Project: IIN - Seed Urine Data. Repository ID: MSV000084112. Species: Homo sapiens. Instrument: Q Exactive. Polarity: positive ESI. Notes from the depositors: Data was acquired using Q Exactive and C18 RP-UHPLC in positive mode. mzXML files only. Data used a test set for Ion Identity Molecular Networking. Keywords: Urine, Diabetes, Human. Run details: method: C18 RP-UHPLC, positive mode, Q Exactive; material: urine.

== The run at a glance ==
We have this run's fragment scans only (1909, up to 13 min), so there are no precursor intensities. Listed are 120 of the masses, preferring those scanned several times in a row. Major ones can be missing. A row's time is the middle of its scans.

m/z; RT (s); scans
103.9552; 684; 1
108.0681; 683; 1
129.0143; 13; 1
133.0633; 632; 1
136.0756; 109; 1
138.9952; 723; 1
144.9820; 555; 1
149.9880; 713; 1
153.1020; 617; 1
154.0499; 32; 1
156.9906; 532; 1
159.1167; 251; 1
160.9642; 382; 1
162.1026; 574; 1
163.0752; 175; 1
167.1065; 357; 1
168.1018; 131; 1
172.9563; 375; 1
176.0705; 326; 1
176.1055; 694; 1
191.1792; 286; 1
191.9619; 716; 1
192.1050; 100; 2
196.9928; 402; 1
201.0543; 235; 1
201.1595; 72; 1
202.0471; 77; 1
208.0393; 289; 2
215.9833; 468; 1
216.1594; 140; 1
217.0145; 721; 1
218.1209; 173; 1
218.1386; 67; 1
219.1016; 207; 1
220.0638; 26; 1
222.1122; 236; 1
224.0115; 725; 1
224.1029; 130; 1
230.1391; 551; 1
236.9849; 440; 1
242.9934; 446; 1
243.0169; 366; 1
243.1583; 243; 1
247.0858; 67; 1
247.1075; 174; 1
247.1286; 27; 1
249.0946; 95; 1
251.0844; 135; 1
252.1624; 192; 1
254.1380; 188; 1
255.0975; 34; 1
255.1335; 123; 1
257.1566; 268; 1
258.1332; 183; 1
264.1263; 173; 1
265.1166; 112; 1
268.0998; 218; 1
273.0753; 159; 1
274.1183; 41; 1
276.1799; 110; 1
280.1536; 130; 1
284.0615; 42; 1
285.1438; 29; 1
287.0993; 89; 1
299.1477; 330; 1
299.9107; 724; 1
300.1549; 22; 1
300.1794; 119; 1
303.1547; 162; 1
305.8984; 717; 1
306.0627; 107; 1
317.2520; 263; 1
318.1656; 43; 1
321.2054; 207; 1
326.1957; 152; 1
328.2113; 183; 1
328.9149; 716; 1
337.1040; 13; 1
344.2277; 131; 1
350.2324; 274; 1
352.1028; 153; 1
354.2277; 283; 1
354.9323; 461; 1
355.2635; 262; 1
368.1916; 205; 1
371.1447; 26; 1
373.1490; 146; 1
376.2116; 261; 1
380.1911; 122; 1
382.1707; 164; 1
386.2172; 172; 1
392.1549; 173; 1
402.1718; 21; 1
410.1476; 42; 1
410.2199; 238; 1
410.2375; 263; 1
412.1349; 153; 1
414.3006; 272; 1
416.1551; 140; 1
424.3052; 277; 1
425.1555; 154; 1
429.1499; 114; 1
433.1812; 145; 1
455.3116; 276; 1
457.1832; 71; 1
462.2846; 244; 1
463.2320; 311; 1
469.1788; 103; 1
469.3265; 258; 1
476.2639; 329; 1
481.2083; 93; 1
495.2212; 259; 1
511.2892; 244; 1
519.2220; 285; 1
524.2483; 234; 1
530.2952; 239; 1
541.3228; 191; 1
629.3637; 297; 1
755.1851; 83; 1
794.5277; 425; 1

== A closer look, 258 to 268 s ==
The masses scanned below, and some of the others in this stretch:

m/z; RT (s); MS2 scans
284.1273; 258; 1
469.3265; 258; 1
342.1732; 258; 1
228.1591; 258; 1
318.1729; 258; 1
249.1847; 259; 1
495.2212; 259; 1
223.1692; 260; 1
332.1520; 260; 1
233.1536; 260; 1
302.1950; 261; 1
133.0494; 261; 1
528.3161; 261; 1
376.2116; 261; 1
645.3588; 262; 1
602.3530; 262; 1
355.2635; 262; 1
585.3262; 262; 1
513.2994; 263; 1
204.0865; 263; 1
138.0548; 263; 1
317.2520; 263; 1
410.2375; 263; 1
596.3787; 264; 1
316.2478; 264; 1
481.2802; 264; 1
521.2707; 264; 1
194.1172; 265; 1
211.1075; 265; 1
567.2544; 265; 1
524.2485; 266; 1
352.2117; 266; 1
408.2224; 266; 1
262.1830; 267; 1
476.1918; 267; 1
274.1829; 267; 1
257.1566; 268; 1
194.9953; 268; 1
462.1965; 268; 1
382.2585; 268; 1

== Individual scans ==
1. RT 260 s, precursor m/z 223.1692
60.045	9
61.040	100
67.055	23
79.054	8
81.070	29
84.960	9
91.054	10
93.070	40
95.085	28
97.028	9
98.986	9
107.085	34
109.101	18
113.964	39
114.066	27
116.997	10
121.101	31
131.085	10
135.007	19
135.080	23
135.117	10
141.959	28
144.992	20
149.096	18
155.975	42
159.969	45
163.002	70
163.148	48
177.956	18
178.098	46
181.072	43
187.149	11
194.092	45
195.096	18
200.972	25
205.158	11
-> Ion formula C14H23O2+; adduct and structure open. Much of the strong signal is not assigned to this ion.

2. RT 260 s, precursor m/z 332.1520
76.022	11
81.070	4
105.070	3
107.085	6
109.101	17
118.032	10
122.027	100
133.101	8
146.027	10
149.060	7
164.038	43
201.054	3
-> Ion C15H26NO5S+, likely [M+H]+ of C15H25NO5S; structure open.
Annotated peaks:
164.038 C5H10NO3S+
149.060 C9H9O2+
146.027 C5H8NO2S+
133.101 C10H13+
122.027 C3H8NO2S+
118.032 C4H8NOS+
109.101 C8H13+
107.085 C8H11+
81.070 C6H9+
76.022 C2H6NS+

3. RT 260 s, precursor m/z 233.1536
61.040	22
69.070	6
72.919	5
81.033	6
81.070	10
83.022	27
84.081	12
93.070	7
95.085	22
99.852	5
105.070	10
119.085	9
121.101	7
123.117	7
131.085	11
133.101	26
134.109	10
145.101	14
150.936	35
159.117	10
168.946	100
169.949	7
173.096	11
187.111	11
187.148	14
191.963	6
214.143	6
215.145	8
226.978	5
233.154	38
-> Mass differences fit CH2O2 to 187.148, C2H6O to 187.111. Fragments with one fitting formula: 159.117 C12H15+, 145.101 C11H13+, 133.101 C10H13+, 131.085 C10H11+, 123.117 C9H15+, 121.101 C9H13+, 119.085 C9H11+, 105.070 C8H9+, 95.085 C7H11+, 93.070 C7H9+, 84.081 C5H10N+, 81.070 C6H9+, 81.033 C5H5O+, 69.070 C5H9+. Formula: undetermined. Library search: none.

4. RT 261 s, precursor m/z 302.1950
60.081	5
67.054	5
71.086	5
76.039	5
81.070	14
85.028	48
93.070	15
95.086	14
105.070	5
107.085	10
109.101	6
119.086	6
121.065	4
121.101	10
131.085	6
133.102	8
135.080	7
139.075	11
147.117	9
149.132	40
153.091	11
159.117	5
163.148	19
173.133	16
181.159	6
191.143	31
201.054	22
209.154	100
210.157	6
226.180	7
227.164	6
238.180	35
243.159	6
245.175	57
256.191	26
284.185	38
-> Lipid: CAR 8:1;O (C15H27NO5, [M+H]+).
Annotated peaks:
284.185 C15H26NO4+ loss of H2O
256.191 C14H26NO3+ loss of CH2O2
245.175 C13H25O4+ loss of C2H3NO
243.159 C13H23O4+ loss of C2H5NO
238.180 C14H24NO2+ loss of CH2O2 + H2O
227.164 C13H23O3+ loss of C2H5NO2
226.180 C13H24NO2+ loss of C2H4O3
209.154 C13H21O2+ loss of C2H7NO3
191.143 C13H19O+
181.159 C12H21O+
173.133 C13H17+
163.148 C12H19+
159.117 C12H15+
153.091 C9H13O2+
149.132 C11H17+
147.117 C11H15+
139.075 C8H11O2+
135.080 C9H11O+
133.102 C10H13+
131.085 C10H11+
121.101 C9H13+
121.065 C8H9O+
119.086 C9H11+
109.101 C8H13+
107.085 C8H11+
105.070 C8H9+
95.086 C7H11+
93.070 C7H9+
85.028 C4H5O2+
81.070 C6H9+
76.039 C2H6NO2+
71.086 C5H11+
67.054 C5H7+
60.081 C3H10N+

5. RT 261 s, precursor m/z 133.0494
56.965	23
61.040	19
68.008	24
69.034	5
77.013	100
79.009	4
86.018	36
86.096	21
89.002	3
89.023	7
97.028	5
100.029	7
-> Fragments with one fitting formula: 89.023 C3H5O3+. Formula: undetermined. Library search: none.

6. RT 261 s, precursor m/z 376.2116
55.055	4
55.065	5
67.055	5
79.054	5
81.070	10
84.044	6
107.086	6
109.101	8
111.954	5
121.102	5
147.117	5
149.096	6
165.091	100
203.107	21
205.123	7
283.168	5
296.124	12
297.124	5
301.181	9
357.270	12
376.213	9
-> Tentative composition C21H30NO5+.
Annotated peaks:
376.213 C21H30NO5+ (precursor)
301.181 C19H25O3+ loss of C2H5NO2
283.168 C19H23O2+ loss of C2H7NO3
205.123 C13H17O2+
203.107 C13H15O2+
165.091 C10H13O2+
149.096 C10H13O+
147.117 C11H15+
121.102 C9H13+
109.101 C8H13+
107.086 C8H11+
84.044 C4H6NO+
81.070 C6H9+
79.054 C6H7+
67.055 C5H7+
55.055 C4H7+

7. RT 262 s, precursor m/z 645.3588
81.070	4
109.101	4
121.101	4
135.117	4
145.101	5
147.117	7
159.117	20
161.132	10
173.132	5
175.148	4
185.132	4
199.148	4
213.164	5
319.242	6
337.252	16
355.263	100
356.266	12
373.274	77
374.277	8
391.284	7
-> Fragments with one fitting formula: 161.132 C12H17+, 159.117 C12H15+, 147.117 C11H15+. Tentative formulas, best first: C31H53N2O12+ 0.16. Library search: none.

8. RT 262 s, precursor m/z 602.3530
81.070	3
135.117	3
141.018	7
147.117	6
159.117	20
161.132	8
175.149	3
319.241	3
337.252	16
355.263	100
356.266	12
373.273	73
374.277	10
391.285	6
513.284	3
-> Ion formula C30H52NO11+; adduct and structure open.

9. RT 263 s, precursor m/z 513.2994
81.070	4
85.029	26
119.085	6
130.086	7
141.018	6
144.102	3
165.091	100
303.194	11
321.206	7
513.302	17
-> Fragments with one fitting formula: 130.086 C6H12NO2+, 119.085 C9H11+, 85.029 C4H5O2+. Formula: undetermined. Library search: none.

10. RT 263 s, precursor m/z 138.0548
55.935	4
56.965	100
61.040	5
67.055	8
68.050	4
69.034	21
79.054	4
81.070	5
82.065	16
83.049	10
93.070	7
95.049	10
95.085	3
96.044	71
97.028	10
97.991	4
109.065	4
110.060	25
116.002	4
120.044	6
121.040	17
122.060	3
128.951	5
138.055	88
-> Ion formula C7H8NO2+; adduct and structure open.
Annotated peaks:
138.055 C7H8NO2+ (precursor)
120.044 C7H6NO+ loss of H2O
110.060 C6H8NO+ loss of CO
97.028 C5H5O2+ loss of C2H3N
96.044 C5H6NO+ loss of C2H2O
95.049 C6H7O+ loss of HNCO
83.049 C5H7O+ loss of C2HNO
82.065 C5H8N+ loss of C2O2
79.054 C6H7+ loss of CHNO2
69.034 C4H5O+ loss of C3H3NO
67.055 C5H7+ loss of C2HNO2

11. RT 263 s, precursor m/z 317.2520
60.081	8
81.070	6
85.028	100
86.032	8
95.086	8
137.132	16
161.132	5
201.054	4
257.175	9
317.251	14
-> Tentative composition C17H34NO4+. What was isolated is the M+1 isotope of that ion.

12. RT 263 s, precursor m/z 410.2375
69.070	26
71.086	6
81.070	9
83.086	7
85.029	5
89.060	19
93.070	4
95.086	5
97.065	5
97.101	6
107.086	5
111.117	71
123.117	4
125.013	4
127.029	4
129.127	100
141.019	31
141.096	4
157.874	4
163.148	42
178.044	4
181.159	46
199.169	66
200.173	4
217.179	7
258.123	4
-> Ion C18H36NO9+, likely [M+NH4]+ of C18H32O9; structure open.
Annotated peaks:
217.179 C12H25O3+
199.169 C12H23O2+
181.159 C12H21O+
163.148 C12H19+
141.019 C6H5O4+
129.127 C8H17O+
111.117 C8H15+
107.086 C8H11+
97.101 C7H13+
97.065 C6H9O+
95.086 C7H11+
89.060 C4H9O2+
85.029 C4H5O2+
83.086 C6H11+
81.070 C6H9+
71.086 C5H11+
69.070 C5H9+

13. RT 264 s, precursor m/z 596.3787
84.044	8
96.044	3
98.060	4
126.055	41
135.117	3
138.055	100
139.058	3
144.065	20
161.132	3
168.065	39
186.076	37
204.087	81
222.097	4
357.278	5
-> [M+H]+ of C32H53NO9; a weak lead is CC(=O)NC1C(OC2CC3C4CCC(C(C)CCC(=O)O)C4(C)CCC3C3(C)CCC(O)CC23)OC(CO)C(O)C1O or something close to it. Likely class: Steroids and steroid derivatives.
Chance of each structure for C32H53NO9 [M+H]+:
CC(=O)NC1C(OC2CC3C4CCC(C(C)CCC(=O)O)C4(C)CCC3C3(C)CCC(O)CC23)OC(CO)C(O)C1O (0.11)
CC(=O)NC1C(OC2CCC3(C)C(C2)CC(O)C2C3CCC3(C)C(C(C)CCC(=O)O)CCC23)OC(CO)C(O)C1O (0.08)
CC(=O)NC1C(OC2CC3CC(O)CCC3(C)C3CCC4(C)C(C(C)CCC(=O)O)CCC4C23)OC(CO)C(O)C1O (0.05)
CC(=O)NC1C(OC2CCC3(C)C(CCC4C3CC(O)C3(C)C(C(C)CCC(=O)O)CCC43)C2)OC(CO)C(O)C1O (0.05)
CC(=O)NC1C(OC2CCC3(C)C(C2)C(O)CC2C4CCC(C(C)CCC(=O)O)C4(C)CCC23)OC(CO)C(O)C1O (0.04)
none of these (0.67)
Annotated peaks:
357.278 C24H37O2+
222.097 C8H16NO6+
204.087 C8H14NO5+
186.076 C8H12NO4+
168.065 C8H10NO3+
144.065 C6H10NO3+
138.055 C7H8NO2+
126.055 C6H8NO2+
98.060 C5H8NO+
84.044 C4H6NO+

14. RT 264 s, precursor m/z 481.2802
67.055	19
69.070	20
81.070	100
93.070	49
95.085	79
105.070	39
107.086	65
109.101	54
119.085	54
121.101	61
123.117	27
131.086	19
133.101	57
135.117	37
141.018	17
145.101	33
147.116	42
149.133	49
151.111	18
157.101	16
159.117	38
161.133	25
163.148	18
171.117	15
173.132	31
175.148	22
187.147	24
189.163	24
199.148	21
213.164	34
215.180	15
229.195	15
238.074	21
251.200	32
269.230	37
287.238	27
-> Tentative formulas, best first: C26H41O8+ 0.58. Assuming C26H41O8+: assigned ions: 287.238 C20H31O+, 251.200 C16H27O2+, 229.195 C17H25+, 215.180 C16H23+, 213.164 C16H21+, 199.148 C15H19+, 189.163 C14H21+, 187.147 C14H19+, 175.148 C13H19+, 173.132 C13H17+, 171.117 C13H15+, 163.148 C12H19+, 161.133 C12H17+, 159.117 C12H15+, 157.101 C12H13+, 151.111 C10H15O+, 149.133 C11H17+, 147.116 C11H15+, 145.101 C11H13+, 141.018 C6H5O4+, 135.117 C10H15+, 133.101 C10H13+, 131.086 C10H11+, 123.117 C9H15+, 121.101 C9H13+, 119.085 C9H11+, 109.101 C8H13+, 107.086 C8H11+, 105.070 C8H9+, 95.085 C7H11+, 93.070 C7H9+, 81.070 C6H9+, 69.070 C5H9+, 67.055 C5H7+. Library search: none.

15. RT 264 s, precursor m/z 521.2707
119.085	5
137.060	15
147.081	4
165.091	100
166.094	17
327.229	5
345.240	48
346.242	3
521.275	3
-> Ion C26H42NaO9+, likely [M+Na]+ of C26H42O9; structure open. This scan alone may not settle the call.
Annotated peaks:
521.275 C26H42NaO9+ (precursor)
345.240 C20H34NaO3+
327.229 C20H32NaO2+
165.091 C10H13O2+
137.060 C8H9O2+
119.085 C9H11+

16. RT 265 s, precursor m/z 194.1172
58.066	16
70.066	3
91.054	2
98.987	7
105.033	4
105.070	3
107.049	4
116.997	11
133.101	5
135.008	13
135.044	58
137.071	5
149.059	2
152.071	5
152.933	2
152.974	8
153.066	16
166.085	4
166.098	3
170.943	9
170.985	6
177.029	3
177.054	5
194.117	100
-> Ion formula C11H16NO2+; adduct and structure open.
Annotated peaks:
194.117 C11H16NO2+ (precursor)
166.085 C9H12NO2+ loss of C2H4
152.071 C8H10NO2+ loss of C3H6
135.044 C8H7O2+ loss of C3H9N
133.101 C10H13+ loss of CH3NO2
107.049 C7H7O+ loss of C4H9NO
105.070 C8H9+ loss of C3H7NO2
105.033 C7H5O+ loss of C4H11NO
70.066 C4H8N+
58.066 C3H8N+

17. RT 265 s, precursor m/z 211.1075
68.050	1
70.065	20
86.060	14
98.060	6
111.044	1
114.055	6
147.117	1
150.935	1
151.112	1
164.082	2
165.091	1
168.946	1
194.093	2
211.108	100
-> [M+H]+ of C10H14N2O3; a weak lead is Cyclic-Pro-hyp, O=C1C2CC(O)CN2C(=O)C2CCCN12 or something close to it.
Annotated peaks:
211.108 C10H15N2O3+ (precursor)
114.055 C5H8NO2+ loss of C5H7NO
111.044 C6H7O2+
98.060 C5H8NO+
86.060 C4H8NO+
70.065 C4H8N+
68.050 C4H6N+

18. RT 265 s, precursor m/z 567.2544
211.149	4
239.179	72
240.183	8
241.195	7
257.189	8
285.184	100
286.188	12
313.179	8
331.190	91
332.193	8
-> Tentative formulas, best first: C27H39N2O11+ 0.26. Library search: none.

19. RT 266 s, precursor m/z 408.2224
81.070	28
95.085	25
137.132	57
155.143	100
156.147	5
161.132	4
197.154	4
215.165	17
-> Ion C18H34NO9+, likely [M+NH4]+ of C18H30O9; structure open.
Annotated peaks:
215.165 C12H23O3+
155.143 C10H19O+
137.132 C10H17+
95.085 C7H11+
81.070 C6H9+

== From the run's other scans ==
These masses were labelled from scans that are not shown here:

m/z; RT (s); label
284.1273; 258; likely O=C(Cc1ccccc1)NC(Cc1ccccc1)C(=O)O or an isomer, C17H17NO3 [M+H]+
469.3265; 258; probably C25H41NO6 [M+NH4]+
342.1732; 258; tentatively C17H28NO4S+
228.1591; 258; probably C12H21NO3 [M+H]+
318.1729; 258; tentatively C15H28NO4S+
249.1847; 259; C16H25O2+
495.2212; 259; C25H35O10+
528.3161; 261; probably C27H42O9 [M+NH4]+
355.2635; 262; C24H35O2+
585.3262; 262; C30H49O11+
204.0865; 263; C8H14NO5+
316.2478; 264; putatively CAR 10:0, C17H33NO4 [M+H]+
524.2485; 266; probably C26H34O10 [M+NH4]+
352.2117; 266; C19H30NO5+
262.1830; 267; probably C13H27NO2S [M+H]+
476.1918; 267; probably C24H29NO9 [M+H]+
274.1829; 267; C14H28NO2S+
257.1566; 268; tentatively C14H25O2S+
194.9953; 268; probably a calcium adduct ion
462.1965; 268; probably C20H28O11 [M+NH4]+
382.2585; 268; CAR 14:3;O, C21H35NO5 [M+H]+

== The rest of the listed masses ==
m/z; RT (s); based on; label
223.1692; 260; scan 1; probably C14H23O2+ (the spectrum may be mixed)
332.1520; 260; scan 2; probably C15H25NO5S [M+H]+
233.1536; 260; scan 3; unassigned
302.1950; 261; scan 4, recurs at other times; CAR 8:1;O, C15H27NO5 [M+H]+ (perhaps background, or a peak's tail)
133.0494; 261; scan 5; unassigned
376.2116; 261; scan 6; tentatively C21H30NO5+
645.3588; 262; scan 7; unassigned
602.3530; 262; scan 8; probably C30H52NO11+
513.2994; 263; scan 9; unassigned
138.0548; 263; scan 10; C7H8NO2+
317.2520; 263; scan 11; perhaps an isotope peak of C17H34NO4+
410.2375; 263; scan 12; probably C18H32O9 [M+NH4]+
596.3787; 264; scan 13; tentatively CC(=O)NC1C(OC2CC3C4CCC(C(C)CCC(=O)O)C4(C)CCC3C3(C)CCC(O)CC23)OC(CO)C(O)C1O or an isomer, C32H53NO9 [M+H]+
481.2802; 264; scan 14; unassigned
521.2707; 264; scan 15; probably C26H42O9 [M+Na]+
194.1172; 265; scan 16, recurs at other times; C11H16NO2+ (perhaps background, or a peak's tail)
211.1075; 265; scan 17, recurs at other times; tentatively Cyclic-Pro-hyp or an isomer, C10H14N2O3 [M+H]+ (perhaps background, or a peak's tail)
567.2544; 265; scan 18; unassigned
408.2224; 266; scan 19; probably C18H30O9 [M+NH4]+